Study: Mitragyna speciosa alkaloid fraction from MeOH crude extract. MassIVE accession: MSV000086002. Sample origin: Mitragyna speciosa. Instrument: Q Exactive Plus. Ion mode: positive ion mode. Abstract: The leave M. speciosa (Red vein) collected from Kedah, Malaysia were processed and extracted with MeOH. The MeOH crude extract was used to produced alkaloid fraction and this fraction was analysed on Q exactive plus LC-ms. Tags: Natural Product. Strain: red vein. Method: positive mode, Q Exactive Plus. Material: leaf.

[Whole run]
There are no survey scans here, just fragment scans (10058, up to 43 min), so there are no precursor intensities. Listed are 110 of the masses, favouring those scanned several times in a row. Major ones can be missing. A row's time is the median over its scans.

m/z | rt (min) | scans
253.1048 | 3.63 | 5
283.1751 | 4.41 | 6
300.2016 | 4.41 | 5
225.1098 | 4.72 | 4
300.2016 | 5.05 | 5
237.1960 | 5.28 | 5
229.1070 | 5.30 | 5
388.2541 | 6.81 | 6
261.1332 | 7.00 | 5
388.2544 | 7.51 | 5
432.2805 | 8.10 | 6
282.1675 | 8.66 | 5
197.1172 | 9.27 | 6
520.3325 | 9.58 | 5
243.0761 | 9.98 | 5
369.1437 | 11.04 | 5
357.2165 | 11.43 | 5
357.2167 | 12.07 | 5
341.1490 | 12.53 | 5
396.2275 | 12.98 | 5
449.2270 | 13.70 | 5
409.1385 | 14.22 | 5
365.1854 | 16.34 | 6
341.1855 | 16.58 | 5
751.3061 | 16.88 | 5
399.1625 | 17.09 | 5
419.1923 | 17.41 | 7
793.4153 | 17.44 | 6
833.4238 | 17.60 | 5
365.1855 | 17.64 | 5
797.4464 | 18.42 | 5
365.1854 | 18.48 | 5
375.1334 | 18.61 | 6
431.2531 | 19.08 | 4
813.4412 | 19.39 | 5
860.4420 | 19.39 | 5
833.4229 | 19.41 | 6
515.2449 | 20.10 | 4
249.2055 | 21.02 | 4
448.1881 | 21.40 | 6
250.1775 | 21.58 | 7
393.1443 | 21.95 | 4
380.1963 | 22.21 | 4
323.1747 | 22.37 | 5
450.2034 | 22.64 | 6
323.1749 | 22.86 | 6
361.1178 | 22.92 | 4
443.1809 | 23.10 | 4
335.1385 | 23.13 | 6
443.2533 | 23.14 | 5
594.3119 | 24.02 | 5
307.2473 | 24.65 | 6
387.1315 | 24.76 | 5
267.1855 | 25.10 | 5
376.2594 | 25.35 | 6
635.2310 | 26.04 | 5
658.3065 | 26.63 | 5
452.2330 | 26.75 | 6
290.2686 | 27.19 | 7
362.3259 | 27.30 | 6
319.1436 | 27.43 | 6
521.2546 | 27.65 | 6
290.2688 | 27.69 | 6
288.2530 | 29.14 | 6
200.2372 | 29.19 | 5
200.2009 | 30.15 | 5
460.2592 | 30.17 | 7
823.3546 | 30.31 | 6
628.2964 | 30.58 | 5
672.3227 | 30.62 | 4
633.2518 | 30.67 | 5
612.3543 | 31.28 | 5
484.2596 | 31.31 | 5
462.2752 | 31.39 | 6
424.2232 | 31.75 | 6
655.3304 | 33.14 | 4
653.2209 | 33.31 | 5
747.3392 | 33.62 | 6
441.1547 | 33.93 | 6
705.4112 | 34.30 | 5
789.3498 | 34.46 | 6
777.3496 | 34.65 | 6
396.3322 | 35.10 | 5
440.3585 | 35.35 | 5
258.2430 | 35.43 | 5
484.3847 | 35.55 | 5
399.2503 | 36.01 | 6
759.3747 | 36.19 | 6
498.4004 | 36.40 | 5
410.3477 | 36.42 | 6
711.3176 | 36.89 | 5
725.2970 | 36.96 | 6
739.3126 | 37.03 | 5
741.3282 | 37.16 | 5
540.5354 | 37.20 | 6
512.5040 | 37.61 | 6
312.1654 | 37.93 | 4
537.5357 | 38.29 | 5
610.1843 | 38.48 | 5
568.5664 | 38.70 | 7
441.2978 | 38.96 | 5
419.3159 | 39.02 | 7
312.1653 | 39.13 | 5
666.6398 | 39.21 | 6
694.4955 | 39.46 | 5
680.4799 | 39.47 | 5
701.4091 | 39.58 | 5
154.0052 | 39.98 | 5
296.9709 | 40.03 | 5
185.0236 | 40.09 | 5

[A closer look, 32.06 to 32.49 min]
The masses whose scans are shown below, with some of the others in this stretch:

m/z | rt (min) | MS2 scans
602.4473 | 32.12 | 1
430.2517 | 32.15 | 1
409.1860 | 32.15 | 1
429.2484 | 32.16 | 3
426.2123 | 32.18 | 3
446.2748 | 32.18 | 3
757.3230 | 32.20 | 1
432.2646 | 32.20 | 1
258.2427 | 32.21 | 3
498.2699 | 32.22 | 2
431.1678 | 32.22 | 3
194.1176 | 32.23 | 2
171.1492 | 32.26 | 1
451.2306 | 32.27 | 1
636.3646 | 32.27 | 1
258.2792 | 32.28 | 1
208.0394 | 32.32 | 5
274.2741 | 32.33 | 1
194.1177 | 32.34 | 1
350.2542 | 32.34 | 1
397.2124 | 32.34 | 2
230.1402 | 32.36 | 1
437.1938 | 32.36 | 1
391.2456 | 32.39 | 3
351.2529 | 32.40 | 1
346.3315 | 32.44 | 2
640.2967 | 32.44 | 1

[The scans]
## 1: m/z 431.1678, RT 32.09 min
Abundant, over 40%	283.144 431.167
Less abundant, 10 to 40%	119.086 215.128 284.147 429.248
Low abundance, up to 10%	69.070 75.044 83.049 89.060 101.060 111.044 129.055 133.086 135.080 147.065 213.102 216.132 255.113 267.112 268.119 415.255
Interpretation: Composition C21H28NaO8+; not identified further. Another ion of the same compound would help confirm this.

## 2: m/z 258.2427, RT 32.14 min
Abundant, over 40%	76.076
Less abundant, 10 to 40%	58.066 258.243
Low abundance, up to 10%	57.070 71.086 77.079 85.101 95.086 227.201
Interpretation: Ion C15H32NO2+, likely [M+H]+ of C15H31NO2; structure open.
Peaks: 258.243 = precursor; 227.201 = C14H27O2+; 76.076 = C3H10NO+; 58.066 = C3H8N+; 57.070 = C4H9+

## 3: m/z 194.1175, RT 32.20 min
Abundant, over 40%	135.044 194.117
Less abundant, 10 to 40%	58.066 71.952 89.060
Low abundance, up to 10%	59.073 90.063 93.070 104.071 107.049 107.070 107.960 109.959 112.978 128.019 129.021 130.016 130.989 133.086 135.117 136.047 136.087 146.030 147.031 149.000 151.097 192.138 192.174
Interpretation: Composition C11H16NO2+; not identified further. This scan alone may not settle the call.
Peaks: 194.117 = precursor; 135.044 = C8H7O2+; 107.049 = C7H7O+; 58.066 = C3H8N+
Candidates for C11H16NO2 [M]+, with the chance of each: (4-carboxyphenyl)methyl-trimethylazanium, C[N+](C)(C)Cc1ccc(C(=O)O)cc1, p=37%; other, p=63%

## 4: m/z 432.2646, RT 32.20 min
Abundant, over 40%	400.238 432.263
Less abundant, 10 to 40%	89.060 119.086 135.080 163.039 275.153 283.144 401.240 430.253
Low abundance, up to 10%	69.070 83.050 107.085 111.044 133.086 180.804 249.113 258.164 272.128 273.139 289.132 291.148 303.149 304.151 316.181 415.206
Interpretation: Ion formula probably C27H34N3O2+.
Peaks: 432.263 = precursor; 400.238 = C26H30N3O+; 316.181 = C21H22N3+; 303.149 = C20H19N2O+; 291.148 = C19H19N2O+; 289.132 = C19H17N2O+; 283.144 = C17H19N2O2+; 275.153 = C19H19N2+; 273.139 = C19H17N2+; 135.080 = C9H11O+; 119.086 = C9H11+; 111.044 = C6H7O2+; 107.085 = C8H11+; 69.070 = C5H9+

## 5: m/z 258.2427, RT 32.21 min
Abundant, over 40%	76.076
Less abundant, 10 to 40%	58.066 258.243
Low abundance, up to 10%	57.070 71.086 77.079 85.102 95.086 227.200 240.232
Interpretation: Ion C15H32NO2+, likely [M+H]+ of C15H31NO2; structure open. Likely class: Fatty Acyls.
Peaks: 258.243 = precursor; 227.200 = C14H27O2+; 76.076 = C3H10NO+; 58.066 = C3H8N+; 57.070 = C4H9+

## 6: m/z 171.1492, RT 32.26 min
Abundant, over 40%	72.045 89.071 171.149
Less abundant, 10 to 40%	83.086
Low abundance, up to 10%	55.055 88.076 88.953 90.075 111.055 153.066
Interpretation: Ion C9H19N2O+, likely [M+H]+ of C9H18N2O; structure open.
Peaks: 171.149 = precursor; 89.071 = C3H9N2O+; 88.076 = C4H10NO+; 83.086 = C6H11+; 72.045 = C3H6NO+; 55.055 = C4H7+
Candidates for C9H18N2O [M+H]+, with the chance of each: 3-Cyclohexyl-1,1-dimethylurea, CN(C)C(=O)NC1CCCCC1, p=14%; other, p=86%

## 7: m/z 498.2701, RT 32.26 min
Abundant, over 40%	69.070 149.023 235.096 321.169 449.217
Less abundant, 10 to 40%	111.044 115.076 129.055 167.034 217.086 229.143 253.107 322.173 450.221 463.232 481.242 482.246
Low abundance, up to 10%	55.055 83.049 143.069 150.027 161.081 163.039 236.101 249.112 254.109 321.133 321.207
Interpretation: Ion C25H40NO9+, likely [M+NH4]+ of C25H36O9; structure open.
Peaks: 481.242 = C25H37O9+; 463.232 = C25H35O8+; 449.217 = C24H33O8+; 321.207 = C19H29O4+; 321.169 = C18H25O5+; 321.133 = C17H21O6+; 253.107 = C13H17O5+; 249.112 = C14H17O4+; 235.096 = C13H15O4+; 229.143 = C12H21O4+; 217.086 = C13H13O3+; 167.034 = C8H7O4+; 163.039 = C9H7O3+; 161.081 = C7H13O4+; 149.023 = C8H5O3+; 143.069 = C7H11O3+; 129.055 = C6H9O3+; 115.076 = C6H11O2+; 111.044 = C6H7O2+; 83.049 = C5H7O+; 69.070 = C5H9+; 55.055 = C4H7+

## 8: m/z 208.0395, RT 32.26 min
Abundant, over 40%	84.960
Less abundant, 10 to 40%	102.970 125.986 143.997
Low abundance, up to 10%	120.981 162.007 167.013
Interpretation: Reads as calcium adduct ion (CaC7H10N3O2+).

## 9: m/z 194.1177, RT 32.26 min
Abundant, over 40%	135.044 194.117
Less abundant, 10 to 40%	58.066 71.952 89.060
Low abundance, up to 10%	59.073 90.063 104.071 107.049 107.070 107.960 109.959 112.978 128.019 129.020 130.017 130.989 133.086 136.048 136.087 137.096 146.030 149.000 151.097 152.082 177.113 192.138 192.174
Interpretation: Composition C11H16NO2+; not identified further. This scan alone may not settle the call.
Peaks: 194.117 = precursor; 135.044 = C8H7O2+; 107.049 = C7H7O+; 104.071 = C4H10NO2+; 58.066 = C3H8N+
Candidates for C11H16NO2 [M]+, with the chance of each: (4-carboxyphenyl)methyl-trimethylazanium, C[N+](C)(C)Cc1ccc(C(=O)O)cc1, p=37%; other, p=63%

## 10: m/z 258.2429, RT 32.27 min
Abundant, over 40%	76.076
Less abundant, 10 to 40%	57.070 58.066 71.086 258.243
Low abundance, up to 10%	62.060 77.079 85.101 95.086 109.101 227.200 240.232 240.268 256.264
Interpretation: Ion C15H32NO2+, likely [M+H]+ of C15H31NO2; structure open. Likely class: Fatty Acyls.
Peaks: 258.243 = precursor; 227.200 = C14H27O2+; 85.101 = C6H13+; 76.076 = C3H10NO+; 71.086 = C5H11+; 62.060 = C2H8NO+; 58.066 = C3H8N+; 57.070 = C4H9+

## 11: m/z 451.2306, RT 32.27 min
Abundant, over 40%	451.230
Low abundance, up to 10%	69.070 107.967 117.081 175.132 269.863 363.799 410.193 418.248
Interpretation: Composition C22H36NaO8+; not identified further. Another ion of the same compound would help confirm this.

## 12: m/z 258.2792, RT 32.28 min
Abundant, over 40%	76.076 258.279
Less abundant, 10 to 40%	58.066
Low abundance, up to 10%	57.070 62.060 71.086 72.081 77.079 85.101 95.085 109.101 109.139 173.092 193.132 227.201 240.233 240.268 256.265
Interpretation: Ion C16H36NO+, likely [M+H]+ of C16H35NO; structure open.
Peaks: 258.279 = precursor; 240.268 = C16H34N+; 85.101 = C6H13+; 76.076 = C3H10NO+; 71.086 = C5H11+; 62.060 = C2H8NO+; 58.066 = C3H8N+; 57.070 = C4H9+

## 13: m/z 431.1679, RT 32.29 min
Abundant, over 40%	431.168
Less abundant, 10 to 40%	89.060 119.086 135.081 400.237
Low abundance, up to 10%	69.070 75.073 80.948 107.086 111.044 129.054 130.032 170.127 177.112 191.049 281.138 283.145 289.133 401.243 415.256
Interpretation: Ion formula probably C21H28NaO8+.
Peaks: 431.168 = precursor; 281.138 = C15H21O5+; 177.112 = C8H17O4+; 135.081 = C9H11O+; 129.054 = C6H9O3+; 119.086 = C9H11+; 111.044 = C6H7O2+; 107.086 = C8H11+; 89.060 = C4H9O2+; 69.070 = C5H9+

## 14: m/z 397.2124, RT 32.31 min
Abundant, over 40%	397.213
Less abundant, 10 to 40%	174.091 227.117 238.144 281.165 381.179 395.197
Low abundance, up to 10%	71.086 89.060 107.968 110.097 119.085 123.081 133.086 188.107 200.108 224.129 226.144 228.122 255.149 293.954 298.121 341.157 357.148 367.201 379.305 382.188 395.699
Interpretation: Ion C23H29N2O4+, likely [M+H]+ of C23H28N2O4; structure open.
Peaks: 397.213 = precursor; 382.188 = C22H26N2O4+•; 381.179 = C22H25N2O4+; 367.201 = C22H27N2O3+; 298.121 = C21H16NO+; 281.165 = C18H21N2O+; 255.149 = C16H19N2O+; 238.144 = C13H20NO3+; 227.117 = C14H15N2O+; 226.144 = C12H20NO3+; 224.129 = C12H18NO3+; 200.108 = C13H14NO+; 188.107 = C12H14NO+; 174.091 = C11H12NO+; 123.081 = C8H11O+; 119.085 = C9H11+; 110.097 = C7H12N+; 71.086 = C5H11+
Candidates, with the chance of each: Paynantheine, C=CC1CN2CCc3c([nH]c4cccc(OC)c34)C2CC1C(=COC)C(=O)OC as [M+H]+, p=8%; 7-Hydroxymitragynine, CCC1CN2CCC3(O)C(=Nc4cccc(OC)c43)C2CC1C(=COC)C(=O)OC as [M+H-H2O]+, p=8%; other, p=84%

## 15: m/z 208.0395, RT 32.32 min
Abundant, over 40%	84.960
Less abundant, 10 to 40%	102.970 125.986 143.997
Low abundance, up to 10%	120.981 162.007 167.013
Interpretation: Reads as calcium adduct ion (CaC7H10N3O2+).

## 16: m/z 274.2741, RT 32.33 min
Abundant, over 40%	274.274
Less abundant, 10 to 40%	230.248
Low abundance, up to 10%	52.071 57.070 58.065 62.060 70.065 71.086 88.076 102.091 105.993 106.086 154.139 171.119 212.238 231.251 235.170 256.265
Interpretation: Level 3: C16H35NO2 | [M+H]+ | Lauryldiethanolamine or isomer | CCCCCCCCCCCCN(CCO)CCO Chain isomers are possible.
Peaks: 274.274 = precursor; 256.265 = C16H34NO+; 230.248 = C14H32NO+; 212.238 = C14H30N+; 106.086 = C4H12NO2+; 102.091 = C5H12NO+; 88.076 = C4H10NO+; 71.086 = C5H11+; 70.065 = C4H8N+; 62.060 = C2H8NO+; 58.065 = C3H8N+; 57.070 = C4H9+

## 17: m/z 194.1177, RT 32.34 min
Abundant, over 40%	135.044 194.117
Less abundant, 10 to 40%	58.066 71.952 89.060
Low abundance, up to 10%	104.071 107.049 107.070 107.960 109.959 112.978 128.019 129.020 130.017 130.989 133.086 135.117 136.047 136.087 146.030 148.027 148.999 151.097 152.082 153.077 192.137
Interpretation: Ion formula probably C11H16NO2+. This spectrum alone may not be enough to confirm it.
Peaks: 194.117 = precursor; 135.044 = C8H7O2+; 107.049 = C7H7O+; 58.066 = C3H8N+

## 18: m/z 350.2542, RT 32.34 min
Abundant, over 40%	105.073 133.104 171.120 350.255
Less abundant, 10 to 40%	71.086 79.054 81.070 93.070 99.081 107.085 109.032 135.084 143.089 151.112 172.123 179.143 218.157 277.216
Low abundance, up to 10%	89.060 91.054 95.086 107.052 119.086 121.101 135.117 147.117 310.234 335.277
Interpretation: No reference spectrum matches. Formula: undetermined. Small ions: 147.117 C11H15+, 135.117 C10H15+, 121.101 C9H13+, 119.086 C9H11+, 107.085 C8H11+, 95.086 C7H11+, 93.070 C7H9+, 91.054 C7H7+, 89.060 C4H9O2+, 81.070 C6H9+, 79.054 C6H7+, 71.086 C5H11+.

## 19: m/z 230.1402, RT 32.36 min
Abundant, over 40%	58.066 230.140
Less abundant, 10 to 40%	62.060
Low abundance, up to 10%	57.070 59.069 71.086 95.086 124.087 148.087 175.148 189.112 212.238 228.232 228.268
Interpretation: Ion formula probably C12H16N5+.
Peaks: 230.140 = precursor; 148.087 = C8H10N3+; 124.087 = C6H10N3+; 71.086 = C5H11+; 58.066 = C3H8N+; 57.070 = C4H9+
Candidates for C12H15N5 [M+H]+, with the chance of each: Cc1cc(C)nc(Nc2nc(C)cc(C)n2)n1, p=12%; Cc1cc(Nc2cc(C)nc(C)n2)nc(C)n1, p=12%; Cc1cc(Nc2nc(C)cc(C)n2)nc(C)n1 (in silico), p=4%; other, p=72%

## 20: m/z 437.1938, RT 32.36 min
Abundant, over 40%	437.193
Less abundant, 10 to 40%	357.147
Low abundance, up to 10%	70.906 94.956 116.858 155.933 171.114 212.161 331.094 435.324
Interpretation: Ion formula probably C24H30NaO6+.

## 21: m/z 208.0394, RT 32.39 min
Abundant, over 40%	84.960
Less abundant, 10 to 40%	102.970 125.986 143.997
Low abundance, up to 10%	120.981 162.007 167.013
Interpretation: Reads as calcium adduct ion (CaC7H10N3O2+).

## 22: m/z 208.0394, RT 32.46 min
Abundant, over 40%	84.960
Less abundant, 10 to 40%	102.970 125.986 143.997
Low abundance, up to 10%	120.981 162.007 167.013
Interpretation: Reads as calcium adduct ion (CaC7H10N3O2+).

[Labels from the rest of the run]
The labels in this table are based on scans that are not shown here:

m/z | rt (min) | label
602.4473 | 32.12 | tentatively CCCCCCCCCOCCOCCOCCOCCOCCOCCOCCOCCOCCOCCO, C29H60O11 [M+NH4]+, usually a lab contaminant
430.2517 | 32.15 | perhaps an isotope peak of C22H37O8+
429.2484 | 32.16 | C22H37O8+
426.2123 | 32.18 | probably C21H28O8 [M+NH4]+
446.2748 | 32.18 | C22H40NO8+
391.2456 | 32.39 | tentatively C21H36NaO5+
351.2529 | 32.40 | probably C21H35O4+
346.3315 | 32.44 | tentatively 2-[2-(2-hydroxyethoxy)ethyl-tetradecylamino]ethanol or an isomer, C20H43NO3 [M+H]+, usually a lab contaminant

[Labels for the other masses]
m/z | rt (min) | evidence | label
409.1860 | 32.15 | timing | probably [M+H]+ of the molecule that gives 426.2123 (C21H28O8)
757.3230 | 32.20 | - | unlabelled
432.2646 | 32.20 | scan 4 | tentatively C27H34N3O2+
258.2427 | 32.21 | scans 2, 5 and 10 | probably C15H31NO2 [M+H]+
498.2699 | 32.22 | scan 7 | probably C25H36O9 [M+NH4]+
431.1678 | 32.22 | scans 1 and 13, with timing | probably [M+Na]+ of the molecule that gives 426.2123 (C21H28O8)
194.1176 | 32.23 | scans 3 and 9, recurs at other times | probably C11H16NO2+ (perhaps background, or a peak's tail)
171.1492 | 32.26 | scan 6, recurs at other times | probably C9H18N2O [M+H]+ (perhaps background, or a peak's tail)
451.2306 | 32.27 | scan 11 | probably C22H36NaO8+
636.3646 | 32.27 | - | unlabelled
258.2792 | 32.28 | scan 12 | probably C16H35NO [M+H]+
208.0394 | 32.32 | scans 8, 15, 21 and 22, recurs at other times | probably a calcium adduct ion (perhaps background, or a peak's tail)
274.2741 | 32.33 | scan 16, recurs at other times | tentatively Lauryldiethanolamine or an isomer, C16H35NO2 [M+H]+, usually a lab contaminant (perhaps background, or a peak's tail)
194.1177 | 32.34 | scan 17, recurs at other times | tentatively C11H16NO2+ (perhaps background, or a peak's tail)
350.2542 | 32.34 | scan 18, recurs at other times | unlabelled (perhaps background, or a peak's tail)
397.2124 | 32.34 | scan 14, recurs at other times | probably C23H28N2O4 [M+H]+ (perhaps background, or a peak's tail)
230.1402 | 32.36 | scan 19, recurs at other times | tentatively C12H16N5+ (perhaps background, or a peak's tail)
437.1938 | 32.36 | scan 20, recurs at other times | tentatively C24H30NaO6+ (perhaps background, or a peak's tail)
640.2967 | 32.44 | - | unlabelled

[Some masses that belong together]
- At 32.18 min, 3 masses probably come from one molecule, C21H28O8: 426.2123 [M+NH4]+, 409.1860 [M+H]+ and 431.1678 [M+Na]+.